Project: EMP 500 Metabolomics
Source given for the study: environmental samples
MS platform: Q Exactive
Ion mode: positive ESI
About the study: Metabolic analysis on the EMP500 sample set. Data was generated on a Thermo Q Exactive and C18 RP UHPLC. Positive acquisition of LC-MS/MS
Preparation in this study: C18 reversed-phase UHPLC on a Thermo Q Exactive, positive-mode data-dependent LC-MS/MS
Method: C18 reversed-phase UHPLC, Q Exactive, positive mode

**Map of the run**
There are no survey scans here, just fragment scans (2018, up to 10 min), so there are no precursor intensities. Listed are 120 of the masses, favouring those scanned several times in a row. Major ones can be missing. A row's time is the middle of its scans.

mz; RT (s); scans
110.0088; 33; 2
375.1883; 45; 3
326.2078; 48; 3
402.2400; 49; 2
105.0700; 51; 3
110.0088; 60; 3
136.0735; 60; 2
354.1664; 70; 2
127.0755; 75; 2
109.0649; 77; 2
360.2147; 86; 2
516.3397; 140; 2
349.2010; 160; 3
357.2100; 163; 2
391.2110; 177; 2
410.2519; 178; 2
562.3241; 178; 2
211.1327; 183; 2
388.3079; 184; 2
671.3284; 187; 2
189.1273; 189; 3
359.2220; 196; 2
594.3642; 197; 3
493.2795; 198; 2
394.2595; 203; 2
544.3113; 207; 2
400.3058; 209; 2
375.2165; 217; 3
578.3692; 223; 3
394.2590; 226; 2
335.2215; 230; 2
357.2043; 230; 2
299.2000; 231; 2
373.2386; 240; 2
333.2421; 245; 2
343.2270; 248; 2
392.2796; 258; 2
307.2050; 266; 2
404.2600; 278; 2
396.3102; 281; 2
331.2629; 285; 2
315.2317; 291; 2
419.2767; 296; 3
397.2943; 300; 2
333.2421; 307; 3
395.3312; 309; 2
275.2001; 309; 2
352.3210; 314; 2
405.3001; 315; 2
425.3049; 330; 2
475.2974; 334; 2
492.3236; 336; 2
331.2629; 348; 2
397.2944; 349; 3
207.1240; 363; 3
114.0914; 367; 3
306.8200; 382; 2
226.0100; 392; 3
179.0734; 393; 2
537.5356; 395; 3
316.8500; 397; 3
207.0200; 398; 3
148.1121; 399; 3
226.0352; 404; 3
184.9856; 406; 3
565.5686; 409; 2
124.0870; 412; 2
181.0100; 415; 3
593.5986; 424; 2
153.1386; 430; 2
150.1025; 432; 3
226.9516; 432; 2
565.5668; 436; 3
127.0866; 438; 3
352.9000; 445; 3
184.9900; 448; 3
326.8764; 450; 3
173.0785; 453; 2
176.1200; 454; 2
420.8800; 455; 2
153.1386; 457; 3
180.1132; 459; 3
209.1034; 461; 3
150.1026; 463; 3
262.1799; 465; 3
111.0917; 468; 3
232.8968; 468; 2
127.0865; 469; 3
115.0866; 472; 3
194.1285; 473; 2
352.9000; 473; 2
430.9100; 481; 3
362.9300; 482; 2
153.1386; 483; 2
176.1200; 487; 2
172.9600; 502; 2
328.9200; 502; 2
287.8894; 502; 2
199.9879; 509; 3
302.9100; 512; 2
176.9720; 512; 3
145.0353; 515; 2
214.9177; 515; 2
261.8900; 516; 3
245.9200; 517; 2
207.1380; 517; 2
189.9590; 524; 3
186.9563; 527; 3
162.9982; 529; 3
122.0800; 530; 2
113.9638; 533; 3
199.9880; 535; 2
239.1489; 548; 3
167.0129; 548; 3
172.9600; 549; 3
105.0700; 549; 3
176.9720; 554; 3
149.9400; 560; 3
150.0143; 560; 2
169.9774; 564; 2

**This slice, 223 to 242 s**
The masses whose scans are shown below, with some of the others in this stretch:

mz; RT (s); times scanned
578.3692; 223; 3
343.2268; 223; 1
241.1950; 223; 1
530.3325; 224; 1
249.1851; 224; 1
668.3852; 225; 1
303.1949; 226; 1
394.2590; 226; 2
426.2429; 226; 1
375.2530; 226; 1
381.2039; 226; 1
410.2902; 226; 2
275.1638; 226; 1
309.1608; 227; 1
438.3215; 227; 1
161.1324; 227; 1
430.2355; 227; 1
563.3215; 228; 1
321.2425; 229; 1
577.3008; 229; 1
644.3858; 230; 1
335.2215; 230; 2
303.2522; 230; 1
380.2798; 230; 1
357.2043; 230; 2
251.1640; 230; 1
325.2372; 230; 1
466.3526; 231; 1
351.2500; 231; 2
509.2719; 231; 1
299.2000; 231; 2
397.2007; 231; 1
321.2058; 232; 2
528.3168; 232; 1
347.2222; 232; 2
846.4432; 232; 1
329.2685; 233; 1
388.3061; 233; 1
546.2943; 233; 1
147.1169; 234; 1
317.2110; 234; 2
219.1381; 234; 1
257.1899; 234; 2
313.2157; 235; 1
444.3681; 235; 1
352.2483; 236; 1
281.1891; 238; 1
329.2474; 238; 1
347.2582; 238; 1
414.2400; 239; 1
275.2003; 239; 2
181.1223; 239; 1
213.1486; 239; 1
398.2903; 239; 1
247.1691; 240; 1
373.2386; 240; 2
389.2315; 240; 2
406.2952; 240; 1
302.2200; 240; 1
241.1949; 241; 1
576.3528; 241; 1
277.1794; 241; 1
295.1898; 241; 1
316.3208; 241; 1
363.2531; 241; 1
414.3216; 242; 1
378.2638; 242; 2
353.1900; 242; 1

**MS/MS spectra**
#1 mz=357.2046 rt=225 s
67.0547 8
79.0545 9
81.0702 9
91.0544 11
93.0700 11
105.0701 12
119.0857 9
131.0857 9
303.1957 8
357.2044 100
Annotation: Tentative composition C20H30NaO4+. Another ion of the same compound would help confirm this.
Peak assignments:
- m/z 67.0547 C5H7+
- m/z 79.0545 C6H7+
- m/z 81.0702 C6H9+
- m/z 91.0544 C7H7+
- m/z 93.0700 C7H9+
- m/z 105.0701 C8H9+
- m/z 119.0857 C9H11+
- m/z 303.1957 C19H27O3+ loss of CH3NaO
- m/z 357.2044 C20H30NaO4+ precursor

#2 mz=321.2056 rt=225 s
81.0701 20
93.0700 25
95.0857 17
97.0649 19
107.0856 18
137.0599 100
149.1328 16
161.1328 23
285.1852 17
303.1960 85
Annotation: C19H29O4+; most likely C19H28O4 as [M+H]+. No structure assigned.
Peak assignments:
- m/z 81.0701 C6H9+
- m/z 93.0700 C7H9+
- m/z 95.0857 C7H11+
- m/z 97.0649 C6H9O+
- m/z 107.0856 C8H11+
- m/z 137.0599 C8H9O2+ loss of C11H20O2
- m/z 149.1328 C11H17+ loss of C8H12O4
- m/z 161.1328 C12H17+ loss of C7H12O4
- m/z 285.1852 C19H25O2+ loss of 2 H2O
- m/z 303.1960 C19H27O3+ loss of H2O

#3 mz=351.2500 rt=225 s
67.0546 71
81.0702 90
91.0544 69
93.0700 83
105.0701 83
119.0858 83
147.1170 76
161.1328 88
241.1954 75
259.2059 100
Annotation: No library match. Ranked ion formulas (unconfirmed): C19H36NaO4+ 0.10. Fragments with one fitting formula: 147.1170 C11H15+, 119.0858 C9H11+, 105.0701 C8H9+, 93.0700 C7H9+, 91.0544 C7H7+, 81.0702 C6H9+, 67.0546 C5H7+. Commonly read as 91.0544 (benzyl or tropylium), though other structures fit.

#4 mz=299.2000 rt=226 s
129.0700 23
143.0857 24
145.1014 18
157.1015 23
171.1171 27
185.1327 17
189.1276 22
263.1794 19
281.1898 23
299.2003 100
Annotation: Composition C20H27O2+; not identified further.
Peak assignments:
- m/z 129.0700 C10H9+ loss of C10H18O2
- m/z 143.0857 C11H11+ loss of C9H16O2
- m/z 157.1015 C12H13+ loss of C8H14O2
- m/z 171.1171 C13H15+ loss of C7H12O2
- m/z 185.1327 C14H17+ loss of C6H10O2
- m/z 189.1276 C13H17O+ loss of C7H10O
- m/z 263.1794 C20H23+ loss of 2 H2O
- m/z 281.1898 C20H25O+ loss of H2O
- m/z 299.2003 C20H27O2+ precursor

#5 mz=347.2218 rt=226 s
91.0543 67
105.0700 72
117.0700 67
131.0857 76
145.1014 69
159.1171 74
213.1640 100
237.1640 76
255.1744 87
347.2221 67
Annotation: Composition C21H31O4+; not identified further.
Peak assignments:
- m/z 91.0543 C7H7+
- m/z 105.0700 C8H9+
- m/z 117.0700 C9H9+
- m/z 159.1171 C12H15+ loss of C9H16O4
- m/z 213.1640 C16H21+ loss of C5H10O4
- m/z 237.1640 C18H21+
- m/z 255.1744 C18H23O+ loss of C3H8O3
- m/z 347.2221 C21H31O4+ precursor

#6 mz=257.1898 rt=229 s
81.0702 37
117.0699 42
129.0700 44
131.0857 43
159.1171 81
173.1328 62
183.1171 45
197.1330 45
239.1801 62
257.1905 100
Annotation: Composition C18H25O+; not identified further.
Peak assignments:
- m/z 81.0702 C6H9+ loss of C12H16O
- m/z 117.0699 C9H9+ loss of C9H16O
- m/z 129.0700 C10H9+ loss of C8H16O
- m/z 159.1171 C12H15+ loss of C6H10O
- m/z 173.1328 C13H17+ loss of C5H8O
- m/z 183.1171 C14H15+ loss of C4H10O
- m/z 197.1330 C15H17+ loss of C3H8O
- m/z 239.1801 C18H23+ loss of H2O
- m/z 257.1905 C18H25O+ precursor

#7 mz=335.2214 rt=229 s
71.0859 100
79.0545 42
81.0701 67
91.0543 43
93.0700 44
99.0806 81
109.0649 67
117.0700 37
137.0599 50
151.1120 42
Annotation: Composition C20H31O4+; not identified further.
Peak assignments:
- m/z 71.0859 C5H11+
- m/z 79.0545 C6H7+
- m/z 81.0701 C6H9+
- m/z 91.0543 C7H7+
- m/z 93.0700 C7H9+
- m/z 99.0806 C6H11O+
- m/z 109.0649 C7H9O+
- m/z 117.0700 C9H9+
- m/z 137.0599 C8H9O2+ loss of C12H22O2
- m/z 151.1120 C10H15O+ loss of C10H16O3

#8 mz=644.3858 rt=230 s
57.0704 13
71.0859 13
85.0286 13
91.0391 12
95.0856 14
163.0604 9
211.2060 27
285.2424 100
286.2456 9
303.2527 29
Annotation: Tentative composition C29H58NO14+.
Peak assignments:
- m/z 57.0704 C4H9+
- m/z 71.0859 C5H11+
- m/z 85.0286 C4H5O2+
- m/z 91.0391 C3H7O3+
- m/z 95.0856 C7H11+
- m/z 163.0604 C6H11O5+
- m/z 211.2060 C14H27O+
- m/z 285.2424 C17H33O3+
- m/z 303.2527 C17H35O4+

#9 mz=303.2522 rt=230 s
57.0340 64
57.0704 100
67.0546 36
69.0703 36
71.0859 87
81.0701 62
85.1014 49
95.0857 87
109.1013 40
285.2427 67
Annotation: Composition C17H35O4+; not identified further. Class: Glycerolipids.
Peak assignments:
- m/z 57.0340 C3H5O+
- m/z 57.0704 C4H9+
- m/z 67.0546 C5H7+
- m/z 69.0703 C5H9+
- m/z 71.0859 C5H11+
- m/z 81.0701 C6H9+
- m/z 85.1014 C6H13+
- m/z 95.0857 C7H11+
- m/z 109.1013 C8H13+
- m/z 285.2427 C17H33O3+ loss of H2O

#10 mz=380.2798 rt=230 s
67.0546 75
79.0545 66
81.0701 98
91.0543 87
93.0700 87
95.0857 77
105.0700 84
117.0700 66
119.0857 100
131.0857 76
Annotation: Composition C22H38NO4+; not identified further.
Peak assignments:
- m/z 67.0546 C5H7+
- m/z 79.0545 C6H7+
- m/z 81.0701 C6H9+
- m/z 91.0543 C7H7+
- m/z 93.0700 C7H9+
- m/z 95.0857 C7H11+
- m/z 105.0700 C8H9+
- m/z 117.0700 C9H9+
- m/z 119.0857 C9H11+

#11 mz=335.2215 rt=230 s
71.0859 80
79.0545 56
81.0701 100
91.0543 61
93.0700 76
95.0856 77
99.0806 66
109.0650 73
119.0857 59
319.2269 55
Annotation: Composition C20H31O4+; not identified further. A better scan would help confirm this.
Peak assignments:
- m/z 71.0859 C5H11+
- m/z 79.0545 C6H7+
- m/z 81.0701 C6H9+
- m/z 91.0543 C7H7+
- m/z 93.0700 C7H9+
- m/z 95.0856 C7H11+
- m/z 99.0806 C6H11O+
- m/z 109.0650 C7H9O+
- m/z 119.0857 C9H11+

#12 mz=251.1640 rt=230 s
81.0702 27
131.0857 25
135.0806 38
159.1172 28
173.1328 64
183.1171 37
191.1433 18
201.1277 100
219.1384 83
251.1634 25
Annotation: C15H23O3+; most likely C15H22O3 as [M+H]+. No structure assigned.
Peak assignments:
- m/z 81.0702 C6H9+ loss of C9H14O3
- m/z 135.0806 C9H11O+ loss of C6H12O2
- m/z 159.1172 C12H15+ loss of C3H8O3
- m/z 173.1328 C13H17+ loss of C2H6O3
- m/z 183.1171 C14H15+
- m/z 191.1433 C13H19O+ loss of C2H4O2
- m/z 201.1277 C14H17O+
- m/z 219.1384 C14H19O2+ loss of CH4O
- m/z 251.1634 C15H23O3+ precursor

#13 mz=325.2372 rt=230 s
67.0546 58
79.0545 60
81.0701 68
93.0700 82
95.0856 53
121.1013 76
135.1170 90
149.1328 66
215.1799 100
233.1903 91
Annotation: Probably MG 16:3, C19H32O4, as [M+H]+.
Peak assignments:
- m/z 67.0546 C5H7+
- m/z 79.0545 C6H7+
- m/z 81.0701 C6H9+
- m/z 93.0700 C7H9+
- m/z 95.0856 C7H11+
- m/z 135.1170 C10H15+ loss of C9H18O4
- m/z 149.1328 C11H17+ loss of C8H16O4
- m/z 215.1799 C16H23+
- m/z 233.1903 C16H25O+ loss of C3H8O3

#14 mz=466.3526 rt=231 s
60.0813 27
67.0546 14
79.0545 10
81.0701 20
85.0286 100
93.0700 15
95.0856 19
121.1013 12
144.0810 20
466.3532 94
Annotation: Level 3: CAR 20:3;O | C27H47NO5 | [M+H]+.
Peak assignments:
- m/z 60.0813 C3H10N+
- m/z 67.0546 C5H7+
- m/z 79.0545 C6H7+
- m/z 81.0701 C6H9+
- m/z 85.0286 C4H5O2+
- m/z 93.0700 C7H9+
- m/z 95.0856 C7H11+
- m/z 144.0810 C10H10N+
- m/z 466.3532 C27H48NO5+ precursor

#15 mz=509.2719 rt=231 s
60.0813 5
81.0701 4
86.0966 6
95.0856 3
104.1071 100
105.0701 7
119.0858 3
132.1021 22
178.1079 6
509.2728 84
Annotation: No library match. No confident formula. Fragments with one fitting formula: 105.0701 C8H9+, 104.1071 C5H14NO+, 86.0966 C5H12N+, 60.0813 C3H10N+. Commonly read as 104.1071 (choline), though other structures fit.

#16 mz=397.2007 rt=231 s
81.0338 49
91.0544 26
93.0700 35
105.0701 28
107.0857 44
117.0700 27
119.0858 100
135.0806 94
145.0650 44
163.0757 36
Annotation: Tentative composition C24H29O5+.
Peak assignments:
- m/z 81.0338 C5H5O+
- m/z 91.0544 C7H7+
- m/z 93.0700 C7H9+
- m/z 105.0701 C8H9+
- m/z 107.0857 C8H11+
- m/z 117.0700 C9H9+
- m/z 119.0858 C9H11+
- m/z 135.0806 C9H11O+
- m/z 145.0650 C10H9O+
- m/z 163.0757 C10H11O2+

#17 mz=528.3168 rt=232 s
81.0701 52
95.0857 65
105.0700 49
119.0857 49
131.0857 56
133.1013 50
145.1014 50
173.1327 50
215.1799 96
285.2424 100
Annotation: Tentative composition C27H46NO9+.
Peak assignments:
- m/z 81.0701 C6H9+
- m/z 95.0857 C7H11+
- m/z 105.0700 C8H9+
- m/z 119.0857 C9H11+
- m/z 173.1327 C13H17+
- m/z 215.1799 C16H23+
- m/z 285.2424 C17H33O3+

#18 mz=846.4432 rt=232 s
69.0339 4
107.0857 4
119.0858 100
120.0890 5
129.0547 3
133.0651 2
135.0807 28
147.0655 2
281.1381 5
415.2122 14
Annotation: Tentative composition C48H64NO12+. Another ion of the same compound would help confirm this.
Peak assignments:
- m/z 69.0339 C4H5O+
- m/z 119.0858 C9H11+
- m/z 135.0807 C9H11O+
- m/z 281.1381 C15H21O5+
- m/z 415.2122 C24H31O6+

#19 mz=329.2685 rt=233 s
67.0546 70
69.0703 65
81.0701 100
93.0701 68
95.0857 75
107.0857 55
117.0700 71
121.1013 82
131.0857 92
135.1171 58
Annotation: Composition C19H37O4+; not identified further.
Peak assignments:
- m/z 67.0546 C5H7+
- m/z 69.0703 C5H9+
- m/z 81.0701 C6H9+
- m/z 93.0701 C7H9+
- m/z 95.0857 C7H11+
- m/z 107.0857 C8H11+
- m/z 117.0700 C9H9+
- m/z 135.1171 C10H15+

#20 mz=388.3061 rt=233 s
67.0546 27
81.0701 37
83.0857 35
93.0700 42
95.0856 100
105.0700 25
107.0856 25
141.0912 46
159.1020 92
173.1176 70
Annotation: Tentative composition C21H42NO5+.
Peak assignments:
- m/z 67.0546 C5H7+
- m/z 81.0701 C6H9+
- m/z 83.0857 C6H11+
- m/z 93.0700 C7H9+
- m/z 95.0856 C7H11+
- m/z 105.0700 C8H9+
- m/z 107.0856 C8H11+
- m/z 141.0912 C8H13O2+
- m/z 159.1020 C8H15O3+
- m/z 173.1176 C9H17O3+

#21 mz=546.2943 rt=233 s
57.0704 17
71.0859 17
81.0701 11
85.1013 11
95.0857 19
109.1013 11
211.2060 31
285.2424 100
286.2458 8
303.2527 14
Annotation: Tentatively the lipid SQMG 14:0 (C23H44O11S, [M+NH4]+).
Peak assignments:
- m/z 57.0704 C4H9+
- m/z 71.0859 C5H11+
- m/z 81.0701 C6H9+
- m/z 85.1013 C6H13+
- m/z 95.0857 C7H11+
- m/z 109.1013 C8H13+
- m/z 211.2060 C14H27O+
- m/z 285.2424 C17H33O3+
- m/z 303.2527 C17H35O4+

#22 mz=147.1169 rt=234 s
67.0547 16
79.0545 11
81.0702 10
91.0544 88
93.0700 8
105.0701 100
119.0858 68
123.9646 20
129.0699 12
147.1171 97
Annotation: Composition C11H15+; not identified further.
Peak assignments:
- m/z 67.0547 C5H7+ loss of C6H8
- m/z 79.0545 C6H7+ loss of C5H8
- m/z 81.0702 C6H9+ loss of C5H6
- m/z 91.0544 C7H7+ loss of C4H8
- m/z 93.0700 C7H9+ loss of C4H6
- m/z 105.0701 C8H9+ loss of C3H6
- m/z 119.0858 C9H11+ loss of C2H4
- m/z 147.1171 C11H15+ precursor

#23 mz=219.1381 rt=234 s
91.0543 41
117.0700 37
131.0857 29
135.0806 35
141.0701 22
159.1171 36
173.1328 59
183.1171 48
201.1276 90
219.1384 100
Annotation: Composition C14H19O2+; not identified further.
Peak assignments:
- m/z 91.0543 C7H7+ loss of C7H12O2
- m/z 117.0700 C9H9+ loss of C5H10O2
- m/z 135.0806 C9H11O+ loss of C5H8O
- m/z 141.0701 C11H9+
- m/z 159.1171 C12H15+ loss of C2H4O2
- m/z 173.1328 C13H17+ loss of CH2O2
- m/z 183.1171 C14H15+ loss of 2 H2O
- m/z 201.1276 C14H17O+ loss of H2O
- m/z 219.1384 C14H19O2+ precursor

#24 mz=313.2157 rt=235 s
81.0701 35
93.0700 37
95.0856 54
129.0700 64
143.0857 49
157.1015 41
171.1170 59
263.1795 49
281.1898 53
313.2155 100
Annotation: Composition C21H29O2+; not identified further.
Peak assignments:
- m/z 81.0701 C6H9+
- m/z 93.0700 C7H9+
- m/z 95.0856 C7H11+
- m/z 129.0700 C10H9+ loss of C11H20O2
- m/z 143.0857 C11H11+ loss of C10H18O2
- m/z 157.1015 C12H13+ loss of C9H16O2
- m/z 171.1170 C13H15+ loss of C8H14O2
- m/z 263.1795 C20H23+
- m/z 281.1898 C20H25O+ loss of CH4O
- m/z 313.2155 C21H29O2+ precursor

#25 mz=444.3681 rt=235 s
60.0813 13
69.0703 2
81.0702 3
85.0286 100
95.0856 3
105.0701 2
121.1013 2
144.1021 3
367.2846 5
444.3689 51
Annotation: Level 3: CAR 18:0;O | C25H49NO5 | [M+H]+.
Peak assignments:
- m/z 60.0813 C3H10N+
- m/z 85.0286 C4H5O2+
- m/z 367.2846 C22H39O4+
- m/z 444.3689 C25H50NO5+ precursor

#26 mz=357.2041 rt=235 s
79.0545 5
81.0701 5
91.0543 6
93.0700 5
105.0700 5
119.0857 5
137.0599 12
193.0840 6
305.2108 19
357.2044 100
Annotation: C20H30NaO4+; most likely C20H30O4 as [M+Na]+. No structure assigned.
Peak assignments:
- m/z 79.0545 C6H7+
- m/z 81.0701 C6H9+
- m/z 91.0543 C7H7+
- m/z 93.0700 C7H9+
- m/z 105.0700 C8H9+
- m/z 119.0857 C9H11+
- m/z 137.0599 C8H9O2+
- m/z 193.0840 C9H14NaO3+ loss of C11H16O
- m/z 357.2044 C20H30NaO4+ precursor

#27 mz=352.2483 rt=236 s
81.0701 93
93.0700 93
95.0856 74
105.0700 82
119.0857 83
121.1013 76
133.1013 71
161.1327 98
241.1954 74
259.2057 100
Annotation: Tentative composition C20H34NO4+.
Peak assignments:
- m/z 81.0701 C6H9+
- m/z 93.0700 C7H9+
- m/z 95.0856 C7H11+
- m/z 105.0700 C8H9+
- m/z 119.0857 C9H11+
- m/z 161.1327 C12H17+ loss of C8H17NO4
- m/z 241.1954 C18H25+
- m/z 259.2057 C18H27O+ loss of C2H7NO3

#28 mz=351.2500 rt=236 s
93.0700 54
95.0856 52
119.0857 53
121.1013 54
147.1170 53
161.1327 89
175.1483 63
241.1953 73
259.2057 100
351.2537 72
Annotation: Probably MG 18:4, C21H34O4, as [M+H]+.
Peak assignments:
- m/z 93.0700 C7H9+
- m/z 95.0856 C7H11+
- m/z 119.0857 C9H11+
- m/z 147.1170 C11H15+
- m/z 161.1327 C12H17+ loss of C9H18O4
- m/z 175.1483 C13H19+ loss of C8H16O4
- m/z 241.1953 C18H25+
- m/z 259.2057 C18H27O+ loss of C3H8O3
- m/z 351.2537 C21H35O4+ precursor

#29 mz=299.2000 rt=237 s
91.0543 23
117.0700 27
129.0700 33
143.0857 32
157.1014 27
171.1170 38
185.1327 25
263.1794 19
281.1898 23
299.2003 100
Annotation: Composition C20H27O2+; not identified further.
Peak assignments:
- m/z 91.0543 C7H7+
- m/z 117.0700 C9H9+ loss of C11H18O2
- m/z 129.0700 C10H9+ loss of C10H18O2
- m/z 143.0857 C11H11+ loss of C9H16O2
- m/z 157.1014 C12H13+ loss of C8H14O2
- m/z 171.1170 C13H15+ loss of C7H12O2
- m/z 185.1327 C14H17+ loss of C6H10O2
- m/z 263.1794 C20H23+ loss of 2 H2O
- m/z 281.1898 C20H25O+ loss of H2O
- m/z 299.2003 C20H27O2+ precursor

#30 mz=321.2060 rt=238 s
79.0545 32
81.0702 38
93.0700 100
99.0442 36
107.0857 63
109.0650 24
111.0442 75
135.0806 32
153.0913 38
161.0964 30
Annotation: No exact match. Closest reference: FA 18:3;O2 ([M+H-H2O]+ 293.2111), shifted by +27.9949 (+CO). Ion formula C19H29O4+. The scaffold is a hypothesis.
Peak assignments:
- m/z 79.0545 C6H7+
- m/z 81.0702 C6H9+
- m/z 93.0700 C7H9+
- m/z 99.0442 C5H7O2+
- m/z 107.0857 C8H11+
- m/z 109.0650 C7H9O+
- m/z 111.0442 C6H7O2+
- m/z 135.0806 C9H11O+ loss of C10H18O3
- m/z 153.0913 C9H13O2+ loss of C10H16O2
- m/z 161.0964 C11H13O+ loss of C8H16O3

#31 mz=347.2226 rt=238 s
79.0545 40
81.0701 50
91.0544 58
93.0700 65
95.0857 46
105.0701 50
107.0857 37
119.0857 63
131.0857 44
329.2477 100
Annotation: C21H31O4+; most likely C21H30O4 as [M+H]+. No structure assigned.
Peak assignments:
- m/z 79.0545 C6H7+
- m/z 81.0701 C6H9+
- m/z 91.0544 C7H7+
- m/z 93.0700 C7H9+
- m/z 95.0857 C7H11+
- m/z 105.0701 C8H9+
- m/z 107.0857 C8H11+
- m/z 119.0857 C9H11+

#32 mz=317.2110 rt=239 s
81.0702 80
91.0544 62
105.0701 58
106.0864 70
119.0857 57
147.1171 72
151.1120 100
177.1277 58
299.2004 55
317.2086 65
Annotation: Composition C20H29O3+; not identified further.
Peak assignments:
- m/z 81.0702 C6H9+
- m/z 91.0544 C7H7+
- m/z 105.0701 C8H9+
- m/z 119.0857 C9H11+ loss of C11H18O3
- m/z 147.1171 C11H15+ loss of C9H14O3
- m/z 151.1120 C10H15O+ loss of C10H14O2
- m/z 177.1277 C12H17O+ loss of C8H12O2
- m/z 299.2004 C20H27O2+ loss of H2O
- m/z 317.2086 C20H29O3+ precursor

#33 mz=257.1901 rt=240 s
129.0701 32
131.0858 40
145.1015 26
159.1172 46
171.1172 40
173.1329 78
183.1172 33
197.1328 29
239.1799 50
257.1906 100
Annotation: Composition C18H25O+; not identified further.
Peak assignments:
- m/z 129.0701 C10H9+ loss of C8H16O
- m/z 159.1172 C12H15+ loss of C6H10O
- m/z 171.1172 C13H15+ loss of C5H10O
- m/z 173.1329 C13H17+ loss of C5H8O
- m/z 183.1172 C14H15+ loss of C4H10O
- m/z 197.1328 C15H17+ loss of C3H8O
- m/z 239.1799 C18H23+ loss of H2O
- m/z 257.1906 C18H25O+ precursor

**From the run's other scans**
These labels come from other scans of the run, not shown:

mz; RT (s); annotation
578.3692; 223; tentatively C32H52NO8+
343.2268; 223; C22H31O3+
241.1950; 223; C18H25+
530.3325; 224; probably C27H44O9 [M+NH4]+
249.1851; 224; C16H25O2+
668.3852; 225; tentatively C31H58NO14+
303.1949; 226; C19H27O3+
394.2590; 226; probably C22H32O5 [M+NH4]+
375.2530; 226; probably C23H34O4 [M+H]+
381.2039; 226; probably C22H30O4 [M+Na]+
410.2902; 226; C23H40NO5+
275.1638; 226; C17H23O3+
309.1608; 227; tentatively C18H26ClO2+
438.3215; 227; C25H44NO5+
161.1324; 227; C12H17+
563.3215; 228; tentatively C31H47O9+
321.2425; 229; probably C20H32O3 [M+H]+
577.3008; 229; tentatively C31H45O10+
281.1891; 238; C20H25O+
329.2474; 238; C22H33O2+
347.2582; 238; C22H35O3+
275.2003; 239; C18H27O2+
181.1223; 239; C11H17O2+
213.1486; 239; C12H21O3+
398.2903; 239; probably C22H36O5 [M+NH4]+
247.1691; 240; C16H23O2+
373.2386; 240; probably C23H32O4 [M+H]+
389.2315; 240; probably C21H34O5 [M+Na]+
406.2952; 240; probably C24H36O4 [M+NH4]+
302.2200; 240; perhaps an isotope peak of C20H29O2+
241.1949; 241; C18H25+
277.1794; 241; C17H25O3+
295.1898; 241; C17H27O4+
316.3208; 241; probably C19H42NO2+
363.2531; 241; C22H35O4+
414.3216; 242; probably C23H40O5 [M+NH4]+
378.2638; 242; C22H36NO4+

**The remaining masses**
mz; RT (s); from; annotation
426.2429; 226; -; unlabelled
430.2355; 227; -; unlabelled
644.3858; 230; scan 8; tentatively C29H58NO14+
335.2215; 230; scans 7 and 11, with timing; probably [M+H]+ of the molecule that gives 357.2043 (C20H30O4)
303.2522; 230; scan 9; C17H35O4+
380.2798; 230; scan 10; C22H38NO4+
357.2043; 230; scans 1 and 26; probably C20H30O4 [M+Na]+
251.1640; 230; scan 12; probably C15H22O3 [M+H]+
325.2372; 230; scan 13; likely MG 16:3, C19H32O4 [M+H]+
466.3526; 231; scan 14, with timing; CAR 20:3;O, C27H47NO5 [M+H]+, though it may just be [M+Na]+ of the molecule that gives 444.3681 (CAR 18:0;O)
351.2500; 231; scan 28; likely MG 18:4, C21H34O4 [M+H]+
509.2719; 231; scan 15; unlabelled
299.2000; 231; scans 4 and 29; C20H27O2+
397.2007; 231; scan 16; tentatively C24H29O5+
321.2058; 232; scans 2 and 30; probably C19H28O4 [M+H]+
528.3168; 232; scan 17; tentatively C27H46NO9+
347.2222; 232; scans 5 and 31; probably C21H30O4 [M+H]+
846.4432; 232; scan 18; tentatively C48H64NO12+
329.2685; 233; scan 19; C19H37O4+
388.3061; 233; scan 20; tentatively C21H42NO5+
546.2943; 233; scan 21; tentatively SQMG 14:0, C23H44O11S [M+NH4]+
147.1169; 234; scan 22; C11H15+
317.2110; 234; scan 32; C20H29O3+
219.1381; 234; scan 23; C14H19O2+
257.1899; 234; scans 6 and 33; C18H25O+
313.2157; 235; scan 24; C21H29O2+
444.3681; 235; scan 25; CAR 18:0;O, C25H49NO5 [M+H]+
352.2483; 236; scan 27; tentatively C20H34NO4+
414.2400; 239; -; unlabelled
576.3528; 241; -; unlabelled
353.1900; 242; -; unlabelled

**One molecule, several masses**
- At 230 s, 2 masses probably come from one molecule, C20H30O4: 357.2043 [M+Na]+ and 335.2215 [M+H]+.